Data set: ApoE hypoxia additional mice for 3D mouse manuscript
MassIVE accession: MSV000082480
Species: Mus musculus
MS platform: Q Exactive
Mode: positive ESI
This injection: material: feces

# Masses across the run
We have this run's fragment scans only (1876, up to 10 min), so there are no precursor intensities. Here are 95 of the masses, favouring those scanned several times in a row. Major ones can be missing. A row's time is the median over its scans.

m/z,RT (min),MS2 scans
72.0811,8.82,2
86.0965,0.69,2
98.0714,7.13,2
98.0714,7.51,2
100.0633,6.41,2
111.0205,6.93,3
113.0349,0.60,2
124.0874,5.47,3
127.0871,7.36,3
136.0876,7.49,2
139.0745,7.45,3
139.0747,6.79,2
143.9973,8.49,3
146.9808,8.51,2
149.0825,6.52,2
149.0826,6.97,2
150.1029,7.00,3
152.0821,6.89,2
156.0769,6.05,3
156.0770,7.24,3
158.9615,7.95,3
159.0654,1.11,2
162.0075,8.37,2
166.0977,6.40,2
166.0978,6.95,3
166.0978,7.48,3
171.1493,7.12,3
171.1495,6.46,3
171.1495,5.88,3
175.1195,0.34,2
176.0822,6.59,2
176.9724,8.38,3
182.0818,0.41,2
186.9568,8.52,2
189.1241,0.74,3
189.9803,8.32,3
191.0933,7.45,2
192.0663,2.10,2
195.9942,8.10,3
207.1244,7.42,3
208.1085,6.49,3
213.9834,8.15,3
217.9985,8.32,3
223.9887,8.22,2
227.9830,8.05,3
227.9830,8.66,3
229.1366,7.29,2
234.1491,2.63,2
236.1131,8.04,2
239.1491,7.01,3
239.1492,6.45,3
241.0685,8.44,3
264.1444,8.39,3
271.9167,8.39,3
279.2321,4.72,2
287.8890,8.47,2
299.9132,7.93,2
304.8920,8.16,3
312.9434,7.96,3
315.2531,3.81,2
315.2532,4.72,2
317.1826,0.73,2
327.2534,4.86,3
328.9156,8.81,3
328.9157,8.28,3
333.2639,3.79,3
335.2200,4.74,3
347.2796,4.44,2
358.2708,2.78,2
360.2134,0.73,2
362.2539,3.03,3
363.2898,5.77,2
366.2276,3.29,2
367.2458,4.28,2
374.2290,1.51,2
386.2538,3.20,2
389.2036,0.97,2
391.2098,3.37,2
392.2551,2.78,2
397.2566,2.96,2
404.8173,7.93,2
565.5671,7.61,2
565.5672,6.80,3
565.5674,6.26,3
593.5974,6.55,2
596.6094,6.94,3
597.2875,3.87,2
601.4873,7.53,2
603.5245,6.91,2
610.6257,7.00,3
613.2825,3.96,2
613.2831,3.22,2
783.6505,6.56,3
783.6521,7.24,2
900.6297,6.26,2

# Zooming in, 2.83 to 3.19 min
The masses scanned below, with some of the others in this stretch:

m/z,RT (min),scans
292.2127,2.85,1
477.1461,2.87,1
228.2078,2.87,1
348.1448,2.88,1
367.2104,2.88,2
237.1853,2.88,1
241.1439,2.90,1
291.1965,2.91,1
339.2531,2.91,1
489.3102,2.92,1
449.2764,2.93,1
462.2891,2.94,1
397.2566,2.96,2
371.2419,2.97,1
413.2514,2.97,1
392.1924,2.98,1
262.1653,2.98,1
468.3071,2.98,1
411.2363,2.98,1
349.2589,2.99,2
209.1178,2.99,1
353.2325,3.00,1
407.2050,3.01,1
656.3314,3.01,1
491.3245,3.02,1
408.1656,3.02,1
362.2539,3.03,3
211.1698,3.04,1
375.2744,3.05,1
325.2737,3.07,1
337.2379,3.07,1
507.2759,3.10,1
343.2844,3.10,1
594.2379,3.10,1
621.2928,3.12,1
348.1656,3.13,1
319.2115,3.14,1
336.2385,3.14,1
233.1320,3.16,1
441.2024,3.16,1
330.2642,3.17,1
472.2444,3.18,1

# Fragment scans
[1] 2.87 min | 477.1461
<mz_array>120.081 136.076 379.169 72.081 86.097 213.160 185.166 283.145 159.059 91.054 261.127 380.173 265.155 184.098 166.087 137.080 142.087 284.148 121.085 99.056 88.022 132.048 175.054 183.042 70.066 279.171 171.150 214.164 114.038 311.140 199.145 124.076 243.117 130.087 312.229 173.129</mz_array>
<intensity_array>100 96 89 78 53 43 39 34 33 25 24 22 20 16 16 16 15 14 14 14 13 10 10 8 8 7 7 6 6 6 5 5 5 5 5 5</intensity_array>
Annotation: Ion C19H30N2O8PS+, likely [M+H]+ of C19H29N2O8PS; structure open. Confidence 0.95. Class: Carboxylic acids and derivatives.
Possible structures for C19H29N2O8PS [M+H]+ (probability):
  22% CC(C)(COP(=O)(O)O)C(O)C(=O)NCCC(=O)NCCSC(=O)Cc1ccccc1 (in silico)
  78% not listed
Peak formulas, by exact mass:
  70.066 C4H8N+
  72.081 C4H10N+
  86.097 C5H12N+
  88.022 C3H6NS+
  91.054 C7H7+
  99.056 C4H7N2O+
  114.038 C5H8NS+
  120.081 C8H10N+
  124.076 C7H10NO+
  130.087 C6H12NO2+
  132.048 C5H10NOS+
  136.076 C8H10NO+
  142.087 C7H12NO2+
  159.059 C6H11N2OS+
  166.087 C9H12NO2+
  171.150 C9H19N2O+
  173.129 C8H17N2O2+
  183.042 C5H12O5P+
  184.098 C9H14NO3+
  185.166 C10H21N2O+
  199.145 C10H19N2O2+
  213.160 C11H21N2O2+
  265.155 C14H21N2O3+
  279.171 C15H23N2O3+
  283.145 C17H19N2O2+
  311.140 C18H19N2O3+
  379.169 C19H27N2O4S+ (loss of H3PO4)

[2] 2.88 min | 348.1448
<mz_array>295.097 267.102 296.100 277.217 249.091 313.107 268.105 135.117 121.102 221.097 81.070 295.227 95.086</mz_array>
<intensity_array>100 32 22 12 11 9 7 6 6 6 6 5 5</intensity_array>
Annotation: Ion C18H22NO6+, likely [M+NH4]+ of C18H18O6; structure open. Confidence 0.98.
Possible structures for C18H18O6 [M+NH4]+ (probability):
  21% O=C(O)CCc1ccc(O)c(-c2cc(CCC(=O)O)ccc2O)c1
  5% 2,2-bis(3-hydroxyphenyl)hexanedioic acid, O=C(O)CCCC(C(=O)O)(c1cccc(O)c1)c1cccc(O)c1
  74% not listed
Peak formulas, by exact mass:
  81.070 C6H9+
  95.086 C7H11+
  121.102 C9H13+
  135.117 C10H15+
  221.097 C16H13O+
  249.091 C17H13O2+
  267.102 C17H15O3+
  295.097 C18H15O4+ (loss of 2 H2O + NH3)
  313.107 C18H17O5+ (loss of H2O + NH3)

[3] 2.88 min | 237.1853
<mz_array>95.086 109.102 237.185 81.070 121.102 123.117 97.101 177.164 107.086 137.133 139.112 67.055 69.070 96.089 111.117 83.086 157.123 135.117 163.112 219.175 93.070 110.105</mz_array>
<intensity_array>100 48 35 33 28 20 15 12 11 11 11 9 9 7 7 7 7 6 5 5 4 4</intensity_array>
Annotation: Ion C15H25O2+, likely [M+H]+ of C15H24O2; structure open. Confidence 0.87.
Peak formulas, by exact mass:
  67.055 C5H7+
  69.070 C5H9+
  81.070 C6H9+
  83.086 C6H11+
  93.070 C7H9+
  95.086 C7H11+
  97.101 C7H13+
  107.086 C8H11+
  109.102 C8H13+
  111.117 C8H15+
  121.102 C9H13+
  123.117 C9H15+
  135.117 C10H15+
  137.133 C10H17+
  139.112 C9H15O+ (loss of C6H10O)
  157.123 C9H17O2+ (loss of C6H8)
  163.112 C11H15O+ (loss of C4H10O)
  177.164 C13H21+ (loss of C2H4O2)
  219.175 C15H23O+ (loss of H2O)
  237.185 C15H25O2+ (precursor)

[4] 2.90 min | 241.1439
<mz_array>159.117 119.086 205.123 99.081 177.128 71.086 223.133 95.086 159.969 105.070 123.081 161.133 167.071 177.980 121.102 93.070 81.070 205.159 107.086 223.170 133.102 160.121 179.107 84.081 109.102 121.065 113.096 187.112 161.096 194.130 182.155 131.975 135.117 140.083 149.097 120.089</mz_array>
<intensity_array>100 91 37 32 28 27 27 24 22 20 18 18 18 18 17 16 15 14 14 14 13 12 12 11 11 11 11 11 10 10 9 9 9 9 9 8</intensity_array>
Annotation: C13H21O4+ fits the precursor's mass; [M+H]+ of C13H20O4. Structure not assigned.
Peak formulas, by exact mass:
  71.086 C5H11+
  81.070 C6H9+
  93.070 C7H9+
  95.086 C7H11+
  99.081 C6H11O+
  105.070 C8H9+
  107.086 C8H11+
  109.102 C8H13+
  113.096 C7H13O+
  119.086 C9H11+
  121.065 C8H9O+
  121.102 C9H13+
  123.081 C8H11O+
  133.102 C10H13+
  135.117 C10H15+
  149.097 C10H13O+ (loss of C3H8O3)
  159.117 C12H15+
  161.096 C11H13O+
  161.133 C12H17+ (loss of CH4O4)
  167.071 C9H11O3+ (loss of C4H10O)
  177.128 C12H17O+ (loss of CH2O2 + H2O)
  179.107 C11H15O2+ (loss of C2H6O2)
  187.112 C13H15O+ (loss of 3 H2O)
  205.123 C13H17O2+ (loss of 2 H2O)
  223.133 C13H19O3+ (loss of H2O)

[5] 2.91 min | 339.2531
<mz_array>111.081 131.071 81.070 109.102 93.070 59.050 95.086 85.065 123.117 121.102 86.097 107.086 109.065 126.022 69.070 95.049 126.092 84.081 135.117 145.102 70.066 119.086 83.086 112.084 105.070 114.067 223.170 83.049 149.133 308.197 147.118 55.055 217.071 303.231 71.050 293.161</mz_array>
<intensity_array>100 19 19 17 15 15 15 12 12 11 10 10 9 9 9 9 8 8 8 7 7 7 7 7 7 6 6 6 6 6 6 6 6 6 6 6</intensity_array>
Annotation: By mass alone: 149.133 C11H17+, 147.118 C11H15+, 135.117 C10H15+, 131.071 C6H11O3+, 126.092 C7H12NO+, 123.117 C9H15+, 121.102 C9H13+, 119.086 C9H11+, 114.067 C4H8N3O+, 111.081 C7H11O+, 109.102 C8H13+, 109.065 C7H9O+, 107.086 C8H11+, 105.070 C8H9+, 95.086 C7H11+, 95.049 C6H7O+, 93.070 C7H9+, 86.097 C5H12N+, 85.065 C5H9O+, 84.081 C5H10N+, 83.086 C6H11+, 83.049 C5H7O+, 81.070 C6H9+, 71.050 C4H7O+, 70.066 C4H8N+, 69.070 C5H9+, 59.050 C3H7O+, 55.055 C4H7+.

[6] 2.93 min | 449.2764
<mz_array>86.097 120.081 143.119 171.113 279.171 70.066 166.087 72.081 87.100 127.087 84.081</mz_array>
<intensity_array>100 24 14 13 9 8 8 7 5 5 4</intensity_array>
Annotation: Ion C23H37N4O5+, likely [M+H]+ of C23H36N4O5; structure open. Confidence 0.98.
Peak formulas, by exact mass:
  70.066 C4H8N+
  72.081 C4H10N+
  84.081 C5H10N+
  86.097 C5H12N+
  120.081 C8H10N+
  127.087 C6H11N2O+
  143.119 C7H15N2O+
  166.087 C9H12NO2+
  171.113 C8H15N2O2+
  279.171 C15H23N2O3+

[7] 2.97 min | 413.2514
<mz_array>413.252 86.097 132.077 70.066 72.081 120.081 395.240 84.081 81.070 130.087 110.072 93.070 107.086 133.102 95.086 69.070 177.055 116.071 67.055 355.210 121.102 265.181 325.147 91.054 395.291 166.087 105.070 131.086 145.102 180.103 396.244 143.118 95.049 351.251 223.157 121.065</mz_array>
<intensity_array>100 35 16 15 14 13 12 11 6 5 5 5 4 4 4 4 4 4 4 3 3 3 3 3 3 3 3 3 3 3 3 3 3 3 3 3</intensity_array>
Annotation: C18H33N6O5+ fits the precursor's mass; [M+H]+ of C18H32N6O5. Structure not assigned.
Peak formulas, by exact mass:
  67.055 C5H7+
  69.070 C5H9+
  70.066 C4H8N+
  72.081 C4H10N+
  81.070 C6H9+
  84.081 C5H10N+
  86.097 C5H12N+
  91.054 C7H7+
  93.070 C7H9+
  95.049 C6H7O+
  95.086 C7H11+
  105.070 C8H9+
  107.086 C8H11+
  110.072 C5H8N3+
  116.071 C5H10NO2+
  120.081 C8H10N+
  121.065 C8H9O+
  121.102 C9H13+
  130.087 C6H12NO2+
  131.086 C10H11+
  132.077 C4H10N3O2+
  133.102 C10H13+
  143.118 C7H15N2O+
  145.102 C11H13+
  166.087 C9H12NO2+
  177.055 C10H9O3+
  180.103 C10H14NO2+
  223.157 C11H19N4O+
  351.251 C17H31N6O2+ (loss of CH2O3)
  355.210 C15H27N6O4+ (loss of C3H6O)
  395.240 C18H31N6O4+ (loss of H2O)
  413.252 C18H33N6O5+ (precursor)

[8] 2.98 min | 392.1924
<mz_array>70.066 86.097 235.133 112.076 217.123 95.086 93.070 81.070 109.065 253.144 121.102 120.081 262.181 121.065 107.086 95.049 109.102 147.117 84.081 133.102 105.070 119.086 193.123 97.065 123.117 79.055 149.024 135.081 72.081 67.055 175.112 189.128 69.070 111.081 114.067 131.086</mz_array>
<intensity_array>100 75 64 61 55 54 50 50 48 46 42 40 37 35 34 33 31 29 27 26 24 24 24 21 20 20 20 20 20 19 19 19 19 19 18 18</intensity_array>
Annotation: Composition C17H30NO9+; not identified further. This scan alone may not settle the call. Confidence 0.96.
Peak formulas, by exact mass:
  67.055 C5H7+
  69.070 C5H9+
  79.055 C6H7+
  81.070 C6H9+
  93.070 C7H9+
  95.049 C6H7O+
  95.086 C7H11+
  97.065 C6H9O+
  105.070 C8H9+
  107.086 C8H11+
  109.065 C7H9O+
  109.102 C8H13+
  111.081 C7H11O+
  119.086 C9H11+
  121.065 C8H9O+
  121.102 C9H13+
  123.117 C9H15+
  131.086 C10H11+
  133.102 C10H13+
  135.081 C9H11O+
  147.117 C11H15+
  149.024 C8H5O3+
  175.112 C12H15O+
  189.128 C13H17O+
  193.123 C12H17O2+
  217.123 C14H17O2+
  235.133 C14H19O3+
  253.144 C14H21O4+
  262.181 C16H24NO2+

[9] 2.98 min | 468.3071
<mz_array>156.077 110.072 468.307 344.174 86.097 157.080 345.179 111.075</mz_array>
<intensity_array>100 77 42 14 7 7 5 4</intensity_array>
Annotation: Ion C24H42N3O6+, likely [M+H]+ of C24H41N3O6; structure open. Confidence 0.94. Class: Carboxylic acids and derivatives.
Peak formulas, by exact mass:
  86.097 C5H12N+
  110.072 C5H8N3+
  156.077 C6H10N3O2+
  468.307 C24H42N3O6+ (precursor)

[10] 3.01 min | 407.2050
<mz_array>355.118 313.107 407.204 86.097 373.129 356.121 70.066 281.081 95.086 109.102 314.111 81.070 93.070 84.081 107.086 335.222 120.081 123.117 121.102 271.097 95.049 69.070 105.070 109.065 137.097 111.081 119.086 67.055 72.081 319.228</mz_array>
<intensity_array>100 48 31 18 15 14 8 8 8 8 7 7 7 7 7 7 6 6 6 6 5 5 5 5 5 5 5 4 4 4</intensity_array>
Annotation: By mass alone: 123.117 C9H15+, 121.102 C9H13+, 120.081 C8H10N+, 109.102 C8H13+, 107.086 C8H11+, 105.070 C8H9+, 95.086 C7H11+, 95.049 C6H7O+, 93.070 C7H9+, 86.097 C5H12N+, 84.081 C5H10N+, 81.070 C6H9+, 70.066 C4H8N+, 69.070 C5H9+. Possible markers: 86.097 (leucine or isoleucine immonium).

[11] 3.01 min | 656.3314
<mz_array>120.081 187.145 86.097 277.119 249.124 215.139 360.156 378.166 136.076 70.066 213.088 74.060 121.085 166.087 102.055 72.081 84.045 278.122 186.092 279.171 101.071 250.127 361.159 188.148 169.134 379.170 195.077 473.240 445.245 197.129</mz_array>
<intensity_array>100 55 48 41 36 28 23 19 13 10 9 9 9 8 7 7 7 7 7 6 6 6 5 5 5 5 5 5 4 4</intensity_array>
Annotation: Ion C33H46N5O9+, likely [M+H]+ of C33H45N5O9; structure open. Confidence 1.00.
Possible structures for C33H45N5O9 [M+H]+ (probability):
  7% CCC(C)C(NC(=O)C(NC(=O)C(CCC(=O)O)NC(=O)C(N)Cc1ccccc1)C(C)O)C(=O)NC(Cc1ccccc1)C(=O)O (in silico)
  6% CC(C)CC(NC(=O)C(NC(=O)C(CCC(=O)O)NC(=O)C(N)Cc1ccccc1)C(C)O)C(=O)NC(Cc1ccccc1)C(=O)O (in silico)
  87% not listed
Peak formulas, by exact mass:
  70.066 C4H8N+
  72.081 C4H10N+
  74.060 C3H8NO+
  84.045 C4H6NO+
  86.097 C5H12N+
  101.071 C4H9N2O+
  102.055 C4H8NO2+
  120.081 C8H10N+
  136.076 C8H10NO+
  166.087 C9H12NO2+
  169.134 C9H17N2O+
  186.092 C12H12NO+
  187.145 C9H19N2O2+
  195.077 C9H11N2O3+
  197.129 C10H17N2O2+
  213.088 C9H13N2O4+
  215.139 C10H19N2O3+
  249.124 C13H17N2O3+
  277.119 C14H17N2O4+
  279.171 C15H23N2O3+
  360.156 C18H22N3O5+
  378.166 C18H24N3O6+
  473.240 C24H33N4O6+

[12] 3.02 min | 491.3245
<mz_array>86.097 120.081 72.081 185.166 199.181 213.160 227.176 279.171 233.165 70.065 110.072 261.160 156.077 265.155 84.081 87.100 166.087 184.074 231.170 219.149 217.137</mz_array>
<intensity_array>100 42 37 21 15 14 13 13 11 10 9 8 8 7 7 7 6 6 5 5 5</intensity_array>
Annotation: Ion C26H43N4O5+, likely [M+H]+ of C26H42N4O5; structure open. Confidence 0.97. Class: Polypeptides.
Peak formulas, by exact mass:
  70.065 C4H8N+
  72.081 C4H10N+
  84.081 C5H10N+
  86.097 C5H12N+
  110.072 C5H8N3+
  120.081 C8H10N+
  156.077 C6H10N3O2+
  166.087 C9H12NO2+
  185.166 C10H21N2O+
  199.181 C11H23N2O+
  213.160 C11H21N2O2+
  219.149 C13H19N2O+
  227.176 C12H23N2O2+
  231.170 C11H23N2O3+
  233.165 C14H21N2O+
  261.160 C15H21N2O2+
  265.155 C14H21N2O3+
  279.171 C15H23N2O3+

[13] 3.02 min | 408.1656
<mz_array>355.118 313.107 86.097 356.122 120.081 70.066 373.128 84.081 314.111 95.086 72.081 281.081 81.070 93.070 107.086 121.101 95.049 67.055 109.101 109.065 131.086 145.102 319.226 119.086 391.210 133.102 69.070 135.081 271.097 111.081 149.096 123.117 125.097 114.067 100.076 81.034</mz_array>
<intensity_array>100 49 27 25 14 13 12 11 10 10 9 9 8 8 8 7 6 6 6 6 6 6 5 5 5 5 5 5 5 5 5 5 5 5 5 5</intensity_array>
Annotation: Composition C20H26NO8+; not identified further. Confidence 0.92.
Peak formulas, by exact mass:
  67.055 C5H7+
  69.070 C5H9+
  81.034 C5H5O+
  81.070 C6H9+
  93.070 C7H9+
  95.049 C6H7O+
  95.086 C7H11+
  107.086 C8H11+
  109.065 C7H9O+
  109.101 C8H13+
  111.081 C7H11O+
  119.086 C9H11+
  121.101 C9H13+
  123.117 C9H15+
  125.097 C8H13O+
  131.086 C10H11+
  133.102 C10H13+
  135.081 C9H11O+
  145.102 C11H13+
  149.096 C10H13O+
  271.097 C16H15O4+
  281.081 C17H13O4+
  313.107 C18H17O5+
  355.118 C20H19O6+ (loss of 2 H2O + NH3)
  373.128 C20H21O7+ (loss of H2O + NH3)

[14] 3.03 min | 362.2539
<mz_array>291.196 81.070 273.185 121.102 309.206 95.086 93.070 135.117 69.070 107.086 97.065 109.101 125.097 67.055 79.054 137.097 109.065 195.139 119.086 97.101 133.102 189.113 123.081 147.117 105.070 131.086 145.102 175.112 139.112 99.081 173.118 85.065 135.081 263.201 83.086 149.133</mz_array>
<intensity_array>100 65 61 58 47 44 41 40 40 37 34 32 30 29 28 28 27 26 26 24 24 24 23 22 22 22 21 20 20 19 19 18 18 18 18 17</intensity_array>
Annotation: Ion C18H36NO6+, likely [M+NH4]+ of C18H32O6; structure open. Confidence 0.96.
Possible structures for C18H32O6 [M+NH4]+ (probability):
  11% delta14-10-PhytoF, CCC(O)C=CC1OC(C(O)CCCCCCCC(=O)O)CC1O
  7% delta14-9-PhytoF, CCC(O)C=CC(O)C1CC(O)C(CCCCCCCC(=O)O)O1
  4% FA 18:2+4O, CCC(O)C1CC(O)C(C=CC(O)CCCCCCCC(=O)O)O1
  3% 9-hydroxy-10-oxooctadecanedioic acid, O=C(O)CCCCCCCC(=O)C(O)CCCCCCCC(=O)O
  75% not listed
Peak formulas, by exact mass:
  67.055 C5H7+
  69.070 C5H9+
  79.054 C6H7+
  81.070 C6H9+
  83.086 C6H11+
  85.065 C5H9O+
  93.070 C7H9+
  95.086 C7H11+
  97.065 C6H9O+
  97.101 C7H13+
  99.081 C6H11O+
  105.070 C8H9+
  107.086 C8H11+
  109.065 C7H9O+
  109.101 C8H13+
  119.086 C9H11+
  121.102 C9H13+
  123.081 C8H11O+
  125.097 C8H13O+
  131.086 C10H11+
  133.102 C10H13+
  135.081 C9H11O+
  135.117 C10H15+
  137.097 C9H13O+
  139.112 C9H15O+
  145.102 C11H13+
  147.117 C11H15+
  149.133 C11H17+
  173.118 C9H17O3+
  175.112 C12H15O+
  189.113 C9H17O4+
  195.139 C12H19O2+
  263.201 C17H27O2+
  273.185 C18H25O2+
  291.196 C18H27O3+
  309.206 C18H29O4+ (loss of 2 H2O + NH3)

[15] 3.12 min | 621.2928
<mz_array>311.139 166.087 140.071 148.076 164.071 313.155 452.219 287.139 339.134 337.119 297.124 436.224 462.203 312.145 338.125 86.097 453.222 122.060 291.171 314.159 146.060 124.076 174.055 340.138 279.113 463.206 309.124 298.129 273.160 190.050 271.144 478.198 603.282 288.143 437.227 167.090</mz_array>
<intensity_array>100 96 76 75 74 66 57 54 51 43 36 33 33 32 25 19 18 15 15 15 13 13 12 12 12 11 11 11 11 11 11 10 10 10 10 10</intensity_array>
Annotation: Ion C33H41N4O8+, likely [M+H]+ of C33H40N4O8; structure open. Confidence 0.98. Class: Tetrapyrroles and derivatives.
Peak formulas, by exact mass:
  86.097 C5H12N+
  122.060 C7H8NO+
  124.076 C7H10NO+
  140.071 C7H10NO2+
  146.060 C9H8NO+
  148.076 C9H10NO+
  164.071 C9H10NO2+
  166.087 C9H12NO2+
  174.055 C10H8NO2+
  190.050 C10H8NO3+
  271.144 C16H19N2O2+
  273.160 C16H21N2O2+
  279.113 C17H15N2O2+
  287.139 C16H19N2O3+
  291.171 C16H23N2O3+
  297.124 C17H17N2O3+
  309.124 C18H17N2O3+
  311.139 C18H19N2O3+
  313.155 C18H21N2O3+
  337.119 C19H17N2O4+
  338.125 C16H20NO7+
  339.134 C19H19N2O4+
  436.224 C25H30N3O4+
  452.219 C25H30N3O5+
  462.203 C26H28N3O5+
  478.198 C26H28N3O6+
  603.282 C33H39N4O7+ (loss of H2O)

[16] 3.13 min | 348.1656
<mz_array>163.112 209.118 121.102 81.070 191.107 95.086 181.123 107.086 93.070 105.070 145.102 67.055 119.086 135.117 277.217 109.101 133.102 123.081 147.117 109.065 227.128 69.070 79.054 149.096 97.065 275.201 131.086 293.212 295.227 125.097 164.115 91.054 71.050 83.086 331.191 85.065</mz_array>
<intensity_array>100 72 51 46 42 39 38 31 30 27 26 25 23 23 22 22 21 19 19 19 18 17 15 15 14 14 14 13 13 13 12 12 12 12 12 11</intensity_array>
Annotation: Ion C15H26NO8+, likely [M+NH4]+ of C15H22O8; structure open. Confidence 0.93.
Peak formulas, by exact mass:
  67.055 C5H7+
  69.070 C5H9+
  71.050 C4H7O+
  79.054 C6H7+
  81.070 C6H9+
  83.086 C6H11+
  85.065 C5H9O+
  91.054 C7H7+
  93.070 C7H9+
  95.086 C7H11+
  97.065 C6H9O+
  105.070 C8H9+
  107.086 C8H11+
  109.065 C7H9O+
  109.101 C8H13+
  119.086 C9H11+
  121.102 C9H13+
  123.081 C8H11O+
  125.097 C8H13O+
  131.086 C10H11+
  133.102 C10H13+
  135.117 C10H15+
  145.102 C11H13+
  147.117 C11H15+
  149.096 C10H13O+
  163.112 C11H15O+
  181.123 C11H17O2+
  191.107 C12H15O2+
  209.118 C12H17O3+
  227.128 C12H19O4+

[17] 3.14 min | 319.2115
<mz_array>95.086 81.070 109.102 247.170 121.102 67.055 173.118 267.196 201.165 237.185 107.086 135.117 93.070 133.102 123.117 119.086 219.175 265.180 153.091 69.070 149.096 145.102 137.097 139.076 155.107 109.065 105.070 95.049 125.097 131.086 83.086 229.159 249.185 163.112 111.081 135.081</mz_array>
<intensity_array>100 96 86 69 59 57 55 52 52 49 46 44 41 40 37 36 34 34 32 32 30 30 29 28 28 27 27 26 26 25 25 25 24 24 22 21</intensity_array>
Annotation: Ion C16H31O6+, likely [M+H]+ of C16H30O6; structure open. Confidence 0.98. Class: Fatty Acyls.
Possible structures for C16H30O6 [M+H]+ (probability):
  23% 7,8-dihydroxyhexadecanedioic acid, O=C(O)CCCCCCCC(O)C(O)CCCCCC(=O)O
  77% not listed
Peak formulas, by exact mass:
  67.055 C5H7+
  69.070 C5H9+
  81.070 C6H9+
  83.086 C6H11+
  93.070 C7H9+
  95.049 C6H7O+
  95.086 C7H11+
  105.070 C8H9+
  107.086 C8H11+
  109.065 C7H9O+
  109.102 C8H13+
  111.081 C7H11O+
  119.086 C9H11+
  121.102 C9H13+
  123.117 C9H15+
  125.097 C8H13O+
  131.086 C10H11+
  133.102 C10H13+
  135.081 C9H11O+
  135.117 C10H15+
  137.097 C9H13O+
  139.076 C8H11O2+
  145.102 C11H13+
  149.096 C10H13O+
  153.091 C9H13O2+
  155.107 C9H15O2+
  163.112 C11H15O+
  173.118 C9H17O3+
  201.165 C15H21+
  219.175 C15H23O+
  229.159 C16H21O+
  237.185 C15H25O2+
  247.170 C16H23O2+
  265.180 C16H25O3+ (loss of 3 H2O)

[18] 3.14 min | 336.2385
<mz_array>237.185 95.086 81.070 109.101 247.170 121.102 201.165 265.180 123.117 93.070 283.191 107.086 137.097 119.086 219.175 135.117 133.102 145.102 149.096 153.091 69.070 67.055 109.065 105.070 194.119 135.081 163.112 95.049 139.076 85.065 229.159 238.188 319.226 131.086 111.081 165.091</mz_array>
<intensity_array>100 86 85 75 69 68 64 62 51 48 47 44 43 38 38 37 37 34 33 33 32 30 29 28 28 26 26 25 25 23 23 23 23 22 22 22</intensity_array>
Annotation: Appears at about the same time as scan 17, and together they fit one molecule, C16H30O6, as [M+H]+ there and [M+NH4]+ here. That would make the ion C16H34NO6+.
Possible structures for C16H30O6 [M+NH4]+ (probability):
  14% 7,8-dihydroxyhexadecanedioic acid, O=C(O)CCCCCCCC(O)C(O)CCCCCC(=O)O
  86% not listed
Peak formulas, by exact mass:
  67.055 C5H7+
  69.070 C5H9+
  81.070 C6H9+
  85.065 C5H9O+
  93.070 C7H9+
  95.049 C6H7O+
  95.086 C7H11+
  105.070 C8H9+
  107.086 C8H11+
  109.065 C7H9O+
  109.101 C8H13+
  111.081 C7H11O+
  119.086 C9H11+
  121.102 C9H13+
  123.117 C9H15+
  131.086 C10H11+
  133.102 C10H13+
  135.081 C9H11O+
  135.117 C10H15+
  137.097 C9H13O+
  139.076 C8H11O2+
  145.102 C11H13+
  149.096 C10H13O+
  153.091 C9H13O2+
  163.112 C11H15O+
  165.091 C10H13O2+
  201.165 C15H21+
  219.175 C15H23O+
  237.185 C15H25O2+
  247.170 C16H23O2+
  265.180 C16H25O3+
  283.191 C16H27O4+ (loss of 2 H2O + NH3)

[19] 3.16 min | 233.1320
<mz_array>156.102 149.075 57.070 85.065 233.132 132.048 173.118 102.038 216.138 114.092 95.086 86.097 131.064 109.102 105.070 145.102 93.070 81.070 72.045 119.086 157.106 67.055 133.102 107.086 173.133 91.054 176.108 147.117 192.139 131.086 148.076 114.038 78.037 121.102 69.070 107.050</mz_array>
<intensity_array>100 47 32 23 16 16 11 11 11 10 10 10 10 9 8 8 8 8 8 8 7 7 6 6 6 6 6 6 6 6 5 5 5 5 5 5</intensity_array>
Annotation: Ion C10H21N2O2S+, likely [M+H]+ of C10H20N2O2S; structure open. Confidence 0.93. Class: Carboxylic acids and derivatives. This scan alone may not settle the call.
Possible structures for C10H20N2O2S [M+H]+ (probability):
  14% CCC(C)C(=O)NCCC(=O)NCCS (in silico)
  86% not listed
Peak formulas, by exact mass:
  57.070 C4H9+
  67.055 C5H7+
  69.070 C5H9+
  72.045 C3H6NO+
  78.037 C2H8NS+
  81.070 C6H9+
  85.065 C5H9O+
  86.097 C5H12N+
  91.054 C7H7+
  93.070 C7H9+
  95.086 C7H11+
  102.038 C4H8NS+
  105.070 C8H9+
  107.050 C7H7O+
  107.086 C8H11+
  109.102 C8H13+
  114.038 C5H8NS+
  114.092 C6H12NO+
  119.086 C9H11+
  121.102 C9H13+
  131.064 C5H11N2S+
  131.086 C10H11+
  132.048 C5H10NOS+
  133.102 C10H13+
  149.075 C5H13N2OS+ (loss of C5H8O)
  156.102 C8H14NO2+ (loss of C2H7NS)
  233.132 C10H21N2O2S+ (precursor)

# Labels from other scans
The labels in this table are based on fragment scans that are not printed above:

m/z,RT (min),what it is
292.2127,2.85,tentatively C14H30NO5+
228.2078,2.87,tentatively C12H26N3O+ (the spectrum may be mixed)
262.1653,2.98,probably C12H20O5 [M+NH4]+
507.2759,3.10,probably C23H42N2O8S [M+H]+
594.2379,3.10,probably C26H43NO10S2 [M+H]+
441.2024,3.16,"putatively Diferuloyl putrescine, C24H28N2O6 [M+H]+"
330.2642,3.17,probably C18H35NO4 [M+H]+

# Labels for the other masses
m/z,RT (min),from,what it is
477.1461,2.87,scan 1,probably C19H29N2O8PS [M+H]+
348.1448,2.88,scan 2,probably C18H18O6 [M+NH4]+
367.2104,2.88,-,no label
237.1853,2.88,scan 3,probably C15H24O2 [M+H]+
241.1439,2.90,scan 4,probably C13H20O4 [M+H]+
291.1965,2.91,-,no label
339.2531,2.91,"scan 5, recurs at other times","no label (perhaps background, or a peak's tail)"
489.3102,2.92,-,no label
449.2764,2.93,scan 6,probably C23H36N4O5 [M+H]+
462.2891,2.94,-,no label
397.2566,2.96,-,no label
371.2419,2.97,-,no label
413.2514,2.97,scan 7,probably C18H32N6O5 [M+H]+
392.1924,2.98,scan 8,probably C17H30NO9+
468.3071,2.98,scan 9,probably C24H41N3O6 [M+H]+
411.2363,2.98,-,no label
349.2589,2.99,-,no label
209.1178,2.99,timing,probably [M+H-2H2O]+ of the molecule that gives 262.1653 (C12H20O5)
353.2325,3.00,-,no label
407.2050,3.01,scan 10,no label
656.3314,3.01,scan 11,probably C33H45N5O9 [M+H]+
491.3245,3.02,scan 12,probably C26H42N4O5 [M+H]+
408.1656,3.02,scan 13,C20H26NO8+
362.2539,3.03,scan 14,probably C18H32O6 [M+NH4]+
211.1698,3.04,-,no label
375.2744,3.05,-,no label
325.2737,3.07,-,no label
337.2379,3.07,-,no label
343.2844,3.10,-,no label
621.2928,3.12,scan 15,probably C33H40N4O8 [M+H]+
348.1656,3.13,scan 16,probably C15H22O8 [M+NH4]+
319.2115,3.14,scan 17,probably C16H30O6 [M+H]+
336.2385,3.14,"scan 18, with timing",probably [M+NH4]+ of the molecule that gives 319.2115 (C16H30O6)
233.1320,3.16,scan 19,probably C10H20N2O2S [M+H]+
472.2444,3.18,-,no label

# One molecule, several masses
- At 2.98 min, 2 masses probably come from one molecule, C12H20O5: 262.1653 [M+NH4]+ and 209.1178 [M+H-2H2O]+.
- At 3.14 min, 2 masses probably come from one molecule, C16H30O6: 319.2115 [M+H]+ and 336.2385 [M+NH4]+.